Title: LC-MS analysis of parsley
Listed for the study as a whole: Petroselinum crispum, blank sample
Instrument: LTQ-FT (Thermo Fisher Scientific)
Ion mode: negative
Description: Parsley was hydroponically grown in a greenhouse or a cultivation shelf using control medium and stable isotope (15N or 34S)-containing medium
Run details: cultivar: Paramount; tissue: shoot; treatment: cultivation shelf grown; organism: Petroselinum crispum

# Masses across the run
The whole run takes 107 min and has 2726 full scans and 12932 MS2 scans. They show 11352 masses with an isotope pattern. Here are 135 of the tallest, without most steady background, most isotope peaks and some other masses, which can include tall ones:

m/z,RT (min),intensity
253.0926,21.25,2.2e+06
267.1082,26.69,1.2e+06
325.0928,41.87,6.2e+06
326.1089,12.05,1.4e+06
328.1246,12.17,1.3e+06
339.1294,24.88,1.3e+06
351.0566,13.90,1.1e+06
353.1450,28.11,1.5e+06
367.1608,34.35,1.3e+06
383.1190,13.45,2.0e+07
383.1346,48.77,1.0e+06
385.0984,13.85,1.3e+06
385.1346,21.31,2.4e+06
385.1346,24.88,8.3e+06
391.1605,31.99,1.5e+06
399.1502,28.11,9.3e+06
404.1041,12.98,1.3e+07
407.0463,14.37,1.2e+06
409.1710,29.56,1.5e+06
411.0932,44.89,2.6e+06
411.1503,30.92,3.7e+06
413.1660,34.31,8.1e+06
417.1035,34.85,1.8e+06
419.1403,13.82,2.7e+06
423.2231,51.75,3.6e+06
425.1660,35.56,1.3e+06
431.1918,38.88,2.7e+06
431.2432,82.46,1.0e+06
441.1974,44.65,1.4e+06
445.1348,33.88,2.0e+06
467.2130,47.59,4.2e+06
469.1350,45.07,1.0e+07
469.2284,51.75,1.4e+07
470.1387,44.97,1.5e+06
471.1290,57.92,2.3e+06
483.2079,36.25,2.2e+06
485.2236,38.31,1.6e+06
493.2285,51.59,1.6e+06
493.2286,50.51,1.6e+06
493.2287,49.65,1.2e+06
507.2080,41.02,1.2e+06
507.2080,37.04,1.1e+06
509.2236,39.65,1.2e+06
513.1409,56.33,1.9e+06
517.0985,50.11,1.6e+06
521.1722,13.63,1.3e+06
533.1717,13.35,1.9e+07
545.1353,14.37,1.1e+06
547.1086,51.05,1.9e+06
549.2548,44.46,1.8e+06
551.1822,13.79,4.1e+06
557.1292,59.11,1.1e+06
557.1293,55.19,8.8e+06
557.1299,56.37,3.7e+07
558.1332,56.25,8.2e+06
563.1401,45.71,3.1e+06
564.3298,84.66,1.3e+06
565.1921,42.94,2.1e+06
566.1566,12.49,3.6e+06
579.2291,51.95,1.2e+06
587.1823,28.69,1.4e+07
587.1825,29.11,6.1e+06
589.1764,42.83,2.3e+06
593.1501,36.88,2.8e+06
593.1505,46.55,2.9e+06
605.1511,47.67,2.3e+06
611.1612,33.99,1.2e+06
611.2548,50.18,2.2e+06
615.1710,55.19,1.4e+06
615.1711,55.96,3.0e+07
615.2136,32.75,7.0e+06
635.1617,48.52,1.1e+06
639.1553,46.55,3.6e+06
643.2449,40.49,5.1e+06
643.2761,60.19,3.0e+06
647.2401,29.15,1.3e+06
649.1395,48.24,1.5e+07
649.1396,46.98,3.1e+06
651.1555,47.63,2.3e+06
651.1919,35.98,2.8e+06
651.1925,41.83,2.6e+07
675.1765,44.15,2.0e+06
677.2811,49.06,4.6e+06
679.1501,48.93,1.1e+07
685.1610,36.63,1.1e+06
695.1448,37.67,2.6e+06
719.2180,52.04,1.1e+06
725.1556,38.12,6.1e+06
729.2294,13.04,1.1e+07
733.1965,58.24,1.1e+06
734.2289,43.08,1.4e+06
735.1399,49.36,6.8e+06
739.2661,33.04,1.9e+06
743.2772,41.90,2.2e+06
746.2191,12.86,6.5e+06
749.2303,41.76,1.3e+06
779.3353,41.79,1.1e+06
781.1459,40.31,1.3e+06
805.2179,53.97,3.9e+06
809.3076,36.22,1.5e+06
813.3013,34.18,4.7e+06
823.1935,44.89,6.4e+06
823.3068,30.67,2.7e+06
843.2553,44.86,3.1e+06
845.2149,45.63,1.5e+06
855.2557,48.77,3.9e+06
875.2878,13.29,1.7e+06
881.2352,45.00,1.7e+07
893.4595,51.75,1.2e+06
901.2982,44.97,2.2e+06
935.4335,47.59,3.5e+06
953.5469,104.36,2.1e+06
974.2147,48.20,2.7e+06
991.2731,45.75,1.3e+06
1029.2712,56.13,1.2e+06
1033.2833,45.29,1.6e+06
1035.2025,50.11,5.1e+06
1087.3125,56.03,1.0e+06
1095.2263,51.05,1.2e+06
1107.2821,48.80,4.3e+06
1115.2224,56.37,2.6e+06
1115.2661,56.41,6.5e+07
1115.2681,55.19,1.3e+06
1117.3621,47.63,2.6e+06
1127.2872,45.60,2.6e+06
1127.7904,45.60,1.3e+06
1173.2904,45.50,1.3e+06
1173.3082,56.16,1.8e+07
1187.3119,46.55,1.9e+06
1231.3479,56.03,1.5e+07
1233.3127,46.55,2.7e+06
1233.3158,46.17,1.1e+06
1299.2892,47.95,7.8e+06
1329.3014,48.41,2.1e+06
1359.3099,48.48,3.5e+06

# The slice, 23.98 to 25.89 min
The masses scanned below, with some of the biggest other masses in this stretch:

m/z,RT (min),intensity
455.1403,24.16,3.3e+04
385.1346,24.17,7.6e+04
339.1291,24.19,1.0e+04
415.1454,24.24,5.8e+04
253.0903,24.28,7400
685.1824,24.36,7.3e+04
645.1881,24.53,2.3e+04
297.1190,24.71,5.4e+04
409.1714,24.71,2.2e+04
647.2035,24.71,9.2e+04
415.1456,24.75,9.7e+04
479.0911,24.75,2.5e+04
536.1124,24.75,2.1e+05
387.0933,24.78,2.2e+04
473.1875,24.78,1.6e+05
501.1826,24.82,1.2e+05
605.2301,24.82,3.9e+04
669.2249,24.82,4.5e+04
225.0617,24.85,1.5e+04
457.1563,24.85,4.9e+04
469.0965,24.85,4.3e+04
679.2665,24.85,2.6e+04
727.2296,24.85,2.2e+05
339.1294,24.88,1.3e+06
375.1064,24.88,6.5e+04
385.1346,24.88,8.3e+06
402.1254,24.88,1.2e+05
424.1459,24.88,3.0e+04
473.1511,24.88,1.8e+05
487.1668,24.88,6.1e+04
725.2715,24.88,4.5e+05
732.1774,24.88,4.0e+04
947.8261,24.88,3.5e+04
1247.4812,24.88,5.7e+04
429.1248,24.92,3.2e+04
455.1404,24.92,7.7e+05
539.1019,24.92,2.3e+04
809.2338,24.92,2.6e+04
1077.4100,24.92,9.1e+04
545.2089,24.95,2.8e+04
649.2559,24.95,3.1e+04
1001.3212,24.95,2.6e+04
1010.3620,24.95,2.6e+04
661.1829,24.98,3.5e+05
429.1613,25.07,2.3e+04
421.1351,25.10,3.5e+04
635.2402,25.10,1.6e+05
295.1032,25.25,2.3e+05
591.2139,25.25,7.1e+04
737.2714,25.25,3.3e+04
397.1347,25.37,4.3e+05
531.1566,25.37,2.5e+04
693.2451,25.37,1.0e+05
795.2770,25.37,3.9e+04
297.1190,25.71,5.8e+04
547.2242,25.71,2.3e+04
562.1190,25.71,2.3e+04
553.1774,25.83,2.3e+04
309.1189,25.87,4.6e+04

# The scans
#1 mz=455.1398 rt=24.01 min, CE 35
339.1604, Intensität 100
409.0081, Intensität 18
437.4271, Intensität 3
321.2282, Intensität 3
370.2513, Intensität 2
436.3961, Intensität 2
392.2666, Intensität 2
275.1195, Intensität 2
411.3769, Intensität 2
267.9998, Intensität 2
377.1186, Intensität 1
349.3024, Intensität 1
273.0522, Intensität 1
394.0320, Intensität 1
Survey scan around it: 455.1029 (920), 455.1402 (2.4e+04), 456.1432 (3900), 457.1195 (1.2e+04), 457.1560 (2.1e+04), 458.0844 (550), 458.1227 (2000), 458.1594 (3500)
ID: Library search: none. Formula candidates: C22H23N4O5S-, score 0.24.

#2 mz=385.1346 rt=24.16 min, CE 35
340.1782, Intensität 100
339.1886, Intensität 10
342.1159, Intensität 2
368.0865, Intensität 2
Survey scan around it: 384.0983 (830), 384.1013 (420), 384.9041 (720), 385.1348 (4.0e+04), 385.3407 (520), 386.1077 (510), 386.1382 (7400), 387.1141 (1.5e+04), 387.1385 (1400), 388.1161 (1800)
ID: Ion formula probably C14H25O12-. Another ion of the same compound would help confirm this. Some main peaks are unassigned, so the spectrum may be mixed.

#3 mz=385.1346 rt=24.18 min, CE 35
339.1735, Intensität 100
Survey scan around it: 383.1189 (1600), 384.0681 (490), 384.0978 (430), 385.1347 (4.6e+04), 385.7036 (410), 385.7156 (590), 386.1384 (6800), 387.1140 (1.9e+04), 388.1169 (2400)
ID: Ion formula probably C14H25O12-. Another ion of the same compound would help confirm this. Some main peaks are unassigned, so the spectrum may be mixed.

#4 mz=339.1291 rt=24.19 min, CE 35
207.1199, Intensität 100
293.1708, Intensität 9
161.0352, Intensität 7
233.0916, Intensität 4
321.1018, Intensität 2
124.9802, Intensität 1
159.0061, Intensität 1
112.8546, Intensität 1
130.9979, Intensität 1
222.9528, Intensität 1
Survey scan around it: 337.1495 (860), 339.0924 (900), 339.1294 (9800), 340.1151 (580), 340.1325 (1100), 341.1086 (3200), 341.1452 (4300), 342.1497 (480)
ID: Ion formula probably C13H23O10-. This scan alone may not settle the call. Some main peaks are unassigned, so the spectrum may be mixed.

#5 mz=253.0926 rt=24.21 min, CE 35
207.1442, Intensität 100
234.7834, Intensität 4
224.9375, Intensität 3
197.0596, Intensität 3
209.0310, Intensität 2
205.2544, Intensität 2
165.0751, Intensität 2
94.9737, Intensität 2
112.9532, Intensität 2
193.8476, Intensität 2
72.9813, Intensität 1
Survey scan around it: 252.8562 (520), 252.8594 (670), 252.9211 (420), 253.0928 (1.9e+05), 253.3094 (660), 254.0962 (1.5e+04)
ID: Ion formula probably C9H17O8-. Some main peaks are unassigned, so the spectrum may be mixed.

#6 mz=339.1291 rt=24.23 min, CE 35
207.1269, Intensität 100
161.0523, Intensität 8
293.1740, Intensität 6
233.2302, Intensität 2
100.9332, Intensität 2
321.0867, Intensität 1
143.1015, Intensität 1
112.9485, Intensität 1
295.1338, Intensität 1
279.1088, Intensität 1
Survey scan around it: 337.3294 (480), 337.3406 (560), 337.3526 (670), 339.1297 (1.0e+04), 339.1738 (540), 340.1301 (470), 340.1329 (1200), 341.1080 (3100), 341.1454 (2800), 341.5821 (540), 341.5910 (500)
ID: Ion formula probably C13H23O10-. This scan alone may not settle the call. Some main peaks are unassigned, so the spectrum may be mixed.

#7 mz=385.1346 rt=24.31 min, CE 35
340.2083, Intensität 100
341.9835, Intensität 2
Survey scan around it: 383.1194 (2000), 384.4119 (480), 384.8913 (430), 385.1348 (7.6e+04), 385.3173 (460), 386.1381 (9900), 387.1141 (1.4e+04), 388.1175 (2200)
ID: Ion formula probably C14H25O12-. Another ion of the same compound would help confirm this. Some main peaks are unassigned, so the spectrum may be mixed.

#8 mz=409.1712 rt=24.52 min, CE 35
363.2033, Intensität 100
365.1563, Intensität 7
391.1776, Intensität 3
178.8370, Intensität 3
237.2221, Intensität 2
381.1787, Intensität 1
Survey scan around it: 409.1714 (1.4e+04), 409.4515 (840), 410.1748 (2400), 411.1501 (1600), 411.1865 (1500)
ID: Ion formula probably C17H29O11-. This scan alone may not settle the call. Some main peaks are unassigned, so the spectrum may be mixed.

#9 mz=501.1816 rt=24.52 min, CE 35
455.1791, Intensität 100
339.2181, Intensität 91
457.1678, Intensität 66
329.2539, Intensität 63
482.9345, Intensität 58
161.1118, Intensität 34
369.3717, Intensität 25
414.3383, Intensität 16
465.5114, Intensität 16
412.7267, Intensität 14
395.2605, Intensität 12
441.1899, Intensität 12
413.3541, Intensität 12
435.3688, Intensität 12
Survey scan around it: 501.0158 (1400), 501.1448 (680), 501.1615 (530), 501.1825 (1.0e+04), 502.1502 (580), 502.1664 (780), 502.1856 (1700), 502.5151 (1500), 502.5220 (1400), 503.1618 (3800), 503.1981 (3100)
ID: Ion formula probably C19H33O15-. Some main peaks are unassigned, so the spectrum may be mixed.

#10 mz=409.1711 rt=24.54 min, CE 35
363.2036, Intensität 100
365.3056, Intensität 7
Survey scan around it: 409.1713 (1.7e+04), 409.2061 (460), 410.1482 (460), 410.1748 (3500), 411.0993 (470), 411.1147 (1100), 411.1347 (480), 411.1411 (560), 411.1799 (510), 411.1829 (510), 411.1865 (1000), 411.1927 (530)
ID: Ion formula probably C17H29O11-. This scan alone may not settle the call. Some main peaks are unassigned, so the spectrum may be mixed.

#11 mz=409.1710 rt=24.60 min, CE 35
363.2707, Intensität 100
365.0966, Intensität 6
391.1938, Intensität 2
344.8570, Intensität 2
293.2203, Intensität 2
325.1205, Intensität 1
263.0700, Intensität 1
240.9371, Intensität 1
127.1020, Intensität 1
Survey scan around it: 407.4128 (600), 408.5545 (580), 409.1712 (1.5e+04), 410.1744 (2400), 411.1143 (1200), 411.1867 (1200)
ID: Ion formula probably C17H29O11-. This scan alone may not settle the call. Some main peaks are unassigned, so the spectrum may be mixed.

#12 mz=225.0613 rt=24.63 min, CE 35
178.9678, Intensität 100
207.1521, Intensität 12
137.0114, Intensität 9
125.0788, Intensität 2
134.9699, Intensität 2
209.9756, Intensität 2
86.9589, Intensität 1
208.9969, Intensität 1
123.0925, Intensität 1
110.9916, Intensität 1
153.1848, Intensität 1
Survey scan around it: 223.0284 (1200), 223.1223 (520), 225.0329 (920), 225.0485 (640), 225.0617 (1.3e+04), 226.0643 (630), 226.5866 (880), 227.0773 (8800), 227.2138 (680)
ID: Ion formula probably C7H13O8-. Some main peaks are unassigned, so the spectrum may be mixed.

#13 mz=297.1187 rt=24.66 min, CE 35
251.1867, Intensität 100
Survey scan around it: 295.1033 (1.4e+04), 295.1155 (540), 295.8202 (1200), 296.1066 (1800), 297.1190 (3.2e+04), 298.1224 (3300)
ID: Ion formula probably C11H21O9-. This scan alone may not settle the call. Some main peaks are unassigned, so the spectrum may be mixed.

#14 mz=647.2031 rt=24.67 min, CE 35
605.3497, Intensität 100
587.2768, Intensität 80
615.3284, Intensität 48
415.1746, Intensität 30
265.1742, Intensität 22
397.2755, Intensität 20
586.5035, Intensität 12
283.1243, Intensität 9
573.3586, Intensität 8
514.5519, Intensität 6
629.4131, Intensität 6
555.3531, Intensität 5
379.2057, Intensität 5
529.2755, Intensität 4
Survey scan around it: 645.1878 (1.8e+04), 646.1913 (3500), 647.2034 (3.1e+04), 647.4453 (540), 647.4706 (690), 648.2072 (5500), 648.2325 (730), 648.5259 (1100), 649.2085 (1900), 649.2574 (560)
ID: Ion formula probably C24H39O20-. This scan alone may not settle the call. Some main peaks are unassigned, so the spectrum may be mixed.

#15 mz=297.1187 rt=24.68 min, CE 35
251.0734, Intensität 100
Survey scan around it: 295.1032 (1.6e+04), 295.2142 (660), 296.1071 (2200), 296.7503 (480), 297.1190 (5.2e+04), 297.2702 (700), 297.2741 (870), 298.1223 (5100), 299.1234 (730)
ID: Ion formula probably C11H21O9-. This scan alone may not settle the call. Some main peaks are unassigned, so the spectrum may be mixed.

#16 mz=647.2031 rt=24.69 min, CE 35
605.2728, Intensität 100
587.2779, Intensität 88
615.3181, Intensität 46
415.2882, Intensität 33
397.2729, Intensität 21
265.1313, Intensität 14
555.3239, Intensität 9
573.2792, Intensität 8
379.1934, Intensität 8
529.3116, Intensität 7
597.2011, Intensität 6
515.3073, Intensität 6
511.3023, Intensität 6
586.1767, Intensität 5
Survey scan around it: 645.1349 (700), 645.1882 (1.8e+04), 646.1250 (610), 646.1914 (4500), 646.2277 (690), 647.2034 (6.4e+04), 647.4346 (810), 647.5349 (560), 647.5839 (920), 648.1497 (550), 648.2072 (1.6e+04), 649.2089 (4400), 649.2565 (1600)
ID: Ion formula probably C24H39O20-. This scan alone may not settle the call. Some main peaks are unassigned, so the spectrum may be mixed.

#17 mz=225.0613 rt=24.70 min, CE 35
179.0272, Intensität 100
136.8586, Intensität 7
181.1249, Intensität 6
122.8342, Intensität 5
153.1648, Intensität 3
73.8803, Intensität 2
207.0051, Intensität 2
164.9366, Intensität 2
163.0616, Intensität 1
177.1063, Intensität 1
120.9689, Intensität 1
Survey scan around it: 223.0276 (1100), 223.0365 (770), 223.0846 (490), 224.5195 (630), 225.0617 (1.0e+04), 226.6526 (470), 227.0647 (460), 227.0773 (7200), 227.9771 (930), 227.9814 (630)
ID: Ion formula probably C7H13O8-. Some main peaks are unassigned, so the spectrum may be mixed.

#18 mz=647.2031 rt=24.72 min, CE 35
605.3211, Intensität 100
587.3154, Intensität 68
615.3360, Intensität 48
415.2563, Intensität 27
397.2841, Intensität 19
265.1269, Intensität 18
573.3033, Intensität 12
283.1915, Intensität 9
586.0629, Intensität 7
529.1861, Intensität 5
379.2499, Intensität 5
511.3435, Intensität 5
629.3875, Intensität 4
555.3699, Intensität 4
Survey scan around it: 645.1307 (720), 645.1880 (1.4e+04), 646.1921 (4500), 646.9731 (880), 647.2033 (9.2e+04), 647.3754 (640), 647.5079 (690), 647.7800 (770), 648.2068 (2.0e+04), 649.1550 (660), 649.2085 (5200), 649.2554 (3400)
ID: Ion formula probably C24H39O20-. This scan alone may not settle the call. Some main peaks are unassigned, so the spectrum may be mixed.

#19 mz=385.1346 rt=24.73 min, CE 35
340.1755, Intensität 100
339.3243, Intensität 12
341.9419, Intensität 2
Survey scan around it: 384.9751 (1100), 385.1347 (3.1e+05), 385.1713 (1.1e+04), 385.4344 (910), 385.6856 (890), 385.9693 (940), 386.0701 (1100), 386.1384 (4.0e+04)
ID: Ion formula probably C14H25O12-. Another ion of the same compound would help confirm this. Some main peaks are unassigned, so the spectrum may be mixed.

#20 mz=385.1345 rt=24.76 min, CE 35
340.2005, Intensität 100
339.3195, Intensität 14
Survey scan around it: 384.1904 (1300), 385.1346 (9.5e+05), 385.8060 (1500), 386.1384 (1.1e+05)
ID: Ion formula probably C14H25O12-. Another ion of the same compound would help confirm this. Some main peaks are unassigned, so the spectrum may be mixed.

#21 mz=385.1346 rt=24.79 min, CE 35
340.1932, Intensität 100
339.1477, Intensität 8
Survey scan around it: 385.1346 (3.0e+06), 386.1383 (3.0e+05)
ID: Ion formula probably C14H25O12-. Another ion of the same compound would help confirm this. Some main peaks are unassigned, so the spectrum may be mixed.

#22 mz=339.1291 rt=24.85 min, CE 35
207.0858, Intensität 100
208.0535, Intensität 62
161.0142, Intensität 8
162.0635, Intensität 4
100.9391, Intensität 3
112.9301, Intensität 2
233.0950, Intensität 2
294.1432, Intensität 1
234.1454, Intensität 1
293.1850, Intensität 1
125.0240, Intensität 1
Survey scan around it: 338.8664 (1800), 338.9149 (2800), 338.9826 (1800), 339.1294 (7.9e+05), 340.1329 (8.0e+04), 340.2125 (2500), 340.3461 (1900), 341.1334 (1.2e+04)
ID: Appears at about the same time as scan 19, and together they fit one molecule, C13H24O10, as [M+HCOO]- there and [M-H]- here. The ion is then C13H23O10-.

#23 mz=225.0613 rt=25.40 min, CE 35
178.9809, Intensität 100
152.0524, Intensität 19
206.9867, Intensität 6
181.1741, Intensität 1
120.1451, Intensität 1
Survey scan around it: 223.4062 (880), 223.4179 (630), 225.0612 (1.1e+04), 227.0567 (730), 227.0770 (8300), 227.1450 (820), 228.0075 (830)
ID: Ion formula probably C7H13O8-. This scan alone may not settle the call. Some main peaks are unassigned, so the spectrum may be mixed.

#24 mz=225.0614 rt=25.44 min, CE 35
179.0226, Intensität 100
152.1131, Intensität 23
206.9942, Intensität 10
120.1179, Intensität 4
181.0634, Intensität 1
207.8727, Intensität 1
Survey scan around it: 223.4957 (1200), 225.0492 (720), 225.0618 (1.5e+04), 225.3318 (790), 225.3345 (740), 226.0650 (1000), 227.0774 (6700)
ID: Ion formula probably C7H13O8-. Some main peaks are unassigned, so the spectrum may be mixed.

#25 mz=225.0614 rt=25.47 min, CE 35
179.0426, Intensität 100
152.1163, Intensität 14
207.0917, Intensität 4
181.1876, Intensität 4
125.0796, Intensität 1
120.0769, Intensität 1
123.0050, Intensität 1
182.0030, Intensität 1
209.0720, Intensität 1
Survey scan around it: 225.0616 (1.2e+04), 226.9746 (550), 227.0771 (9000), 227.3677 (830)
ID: Ion formula probably C7H13O8-. This scan alone may not settle the call. Some main peaks are unassigned, so the spectrum may be mixed.

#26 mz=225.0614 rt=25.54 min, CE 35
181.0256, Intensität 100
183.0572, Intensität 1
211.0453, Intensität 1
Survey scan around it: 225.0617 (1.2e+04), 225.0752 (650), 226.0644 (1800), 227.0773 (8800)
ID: Ion formula probably C7H13O8-. This scan alone may not settle the call. Some main peaks are unassigned, so the spectrum may be mixed.

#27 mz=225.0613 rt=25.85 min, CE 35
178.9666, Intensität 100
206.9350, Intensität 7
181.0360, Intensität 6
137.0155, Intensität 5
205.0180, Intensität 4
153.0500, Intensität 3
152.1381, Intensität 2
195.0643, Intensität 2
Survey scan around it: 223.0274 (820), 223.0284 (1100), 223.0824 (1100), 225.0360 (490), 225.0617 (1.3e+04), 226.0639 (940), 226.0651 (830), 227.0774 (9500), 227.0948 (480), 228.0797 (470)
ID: Ion formula probably C7H13O8-. Some main peaks are unassigned, so the spectrum may be mixed.

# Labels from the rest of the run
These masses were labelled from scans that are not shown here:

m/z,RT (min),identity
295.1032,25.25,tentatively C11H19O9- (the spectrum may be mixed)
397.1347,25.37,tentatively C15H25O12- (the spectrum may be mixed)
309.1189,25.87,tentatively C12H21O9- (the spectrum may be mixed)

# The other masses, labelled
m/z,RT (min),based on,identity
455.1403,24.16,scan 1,unlabelled
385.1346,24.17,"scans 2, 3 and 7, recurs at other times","tentatively C14H25O12- (the spectrum may be mixed) (perhaps background, or a peak's tail)"
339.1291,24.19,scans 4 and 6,tentatively C13H23O10- (the spectrum may be mixed)
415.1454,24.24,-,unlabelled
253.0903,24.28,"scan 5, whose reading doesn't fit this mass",unlabelled
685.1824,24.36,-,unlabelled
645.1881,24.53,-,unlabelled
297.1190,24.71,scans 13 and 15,tentatively C11H21O9- (the spectrum may be mixed)
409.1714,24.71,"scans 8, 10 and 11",tentatively C17H29O11- (the spectrum may be mixed)
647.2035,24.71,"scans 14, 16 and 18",tentatively C24H39O20- (the spectrum may be mixed)
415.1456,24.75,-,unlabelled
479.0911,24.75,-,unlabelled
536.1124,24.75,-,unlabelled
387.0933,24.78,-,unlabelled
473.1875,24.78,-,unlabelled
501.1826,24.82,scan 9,tentatively C19H33O15- (the spectrum may be mixed)
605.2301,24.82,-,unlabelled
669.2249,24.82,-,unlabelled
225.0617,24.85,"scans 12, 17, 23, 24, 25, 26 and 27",tentatively C7H13O8- (the spectrum may be mixed)
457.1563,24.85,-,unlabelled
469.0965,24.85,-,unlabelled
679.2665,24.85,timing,probably [2M-H]- of the molecule that gives 385.1346 (tentatively C13H24O10)
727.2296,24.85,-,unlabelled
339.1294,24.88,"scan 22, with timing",probably [M-H]- of the molecule that gives 385.1346 (tentatively C13H24O10)
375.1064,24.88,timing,probably [M+Cl]- of the molecule that gives 385.1346 (tentatively C13H24O10)
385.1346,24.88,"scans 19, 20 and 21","tentatively C14H25O12- (the spectrum may be mixed), which with 339.1294, 375.1064, 402.1254 and 679.2665 fits [M+HCOO]- of C13H24O10"
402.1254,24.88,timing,probably [M+NO3]- of the molecule that gives 385.1346 (tentatively C13H24O10)
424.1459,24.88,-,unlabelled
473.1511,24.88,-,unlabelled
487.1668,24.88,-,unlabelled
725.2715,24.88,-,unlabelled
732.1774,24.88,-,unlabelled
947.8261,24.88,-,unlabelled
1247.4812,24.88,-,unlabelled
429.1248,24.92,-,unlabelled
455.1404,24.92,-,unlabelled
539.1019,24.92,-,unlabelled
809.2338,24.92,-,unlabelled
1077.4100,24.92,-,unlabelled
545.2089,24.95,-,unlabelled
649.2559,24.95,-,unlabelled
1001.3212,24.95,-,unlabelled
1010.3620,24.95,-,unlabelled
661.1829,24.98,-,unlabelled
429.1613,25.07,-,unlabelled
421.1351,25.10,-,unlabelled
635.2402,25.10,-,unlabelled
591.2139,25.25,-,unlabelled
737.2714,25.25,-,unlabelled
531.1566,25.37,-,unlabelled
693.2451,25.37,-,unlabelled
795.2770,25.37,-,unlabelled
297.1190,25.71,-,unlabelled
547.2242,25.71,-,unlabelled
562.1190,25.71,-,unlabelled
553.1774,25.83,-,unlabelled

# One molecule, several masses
- At 24.88 min, 5 masses probably come from one molecule, C13H24O10: 385.1346 [M+HCOO]-, 339.1294 [M-H]-, 375.1064 [M+Cl]-, 402.1254 [M+NO3]- and 679.2665 [2M-H]-.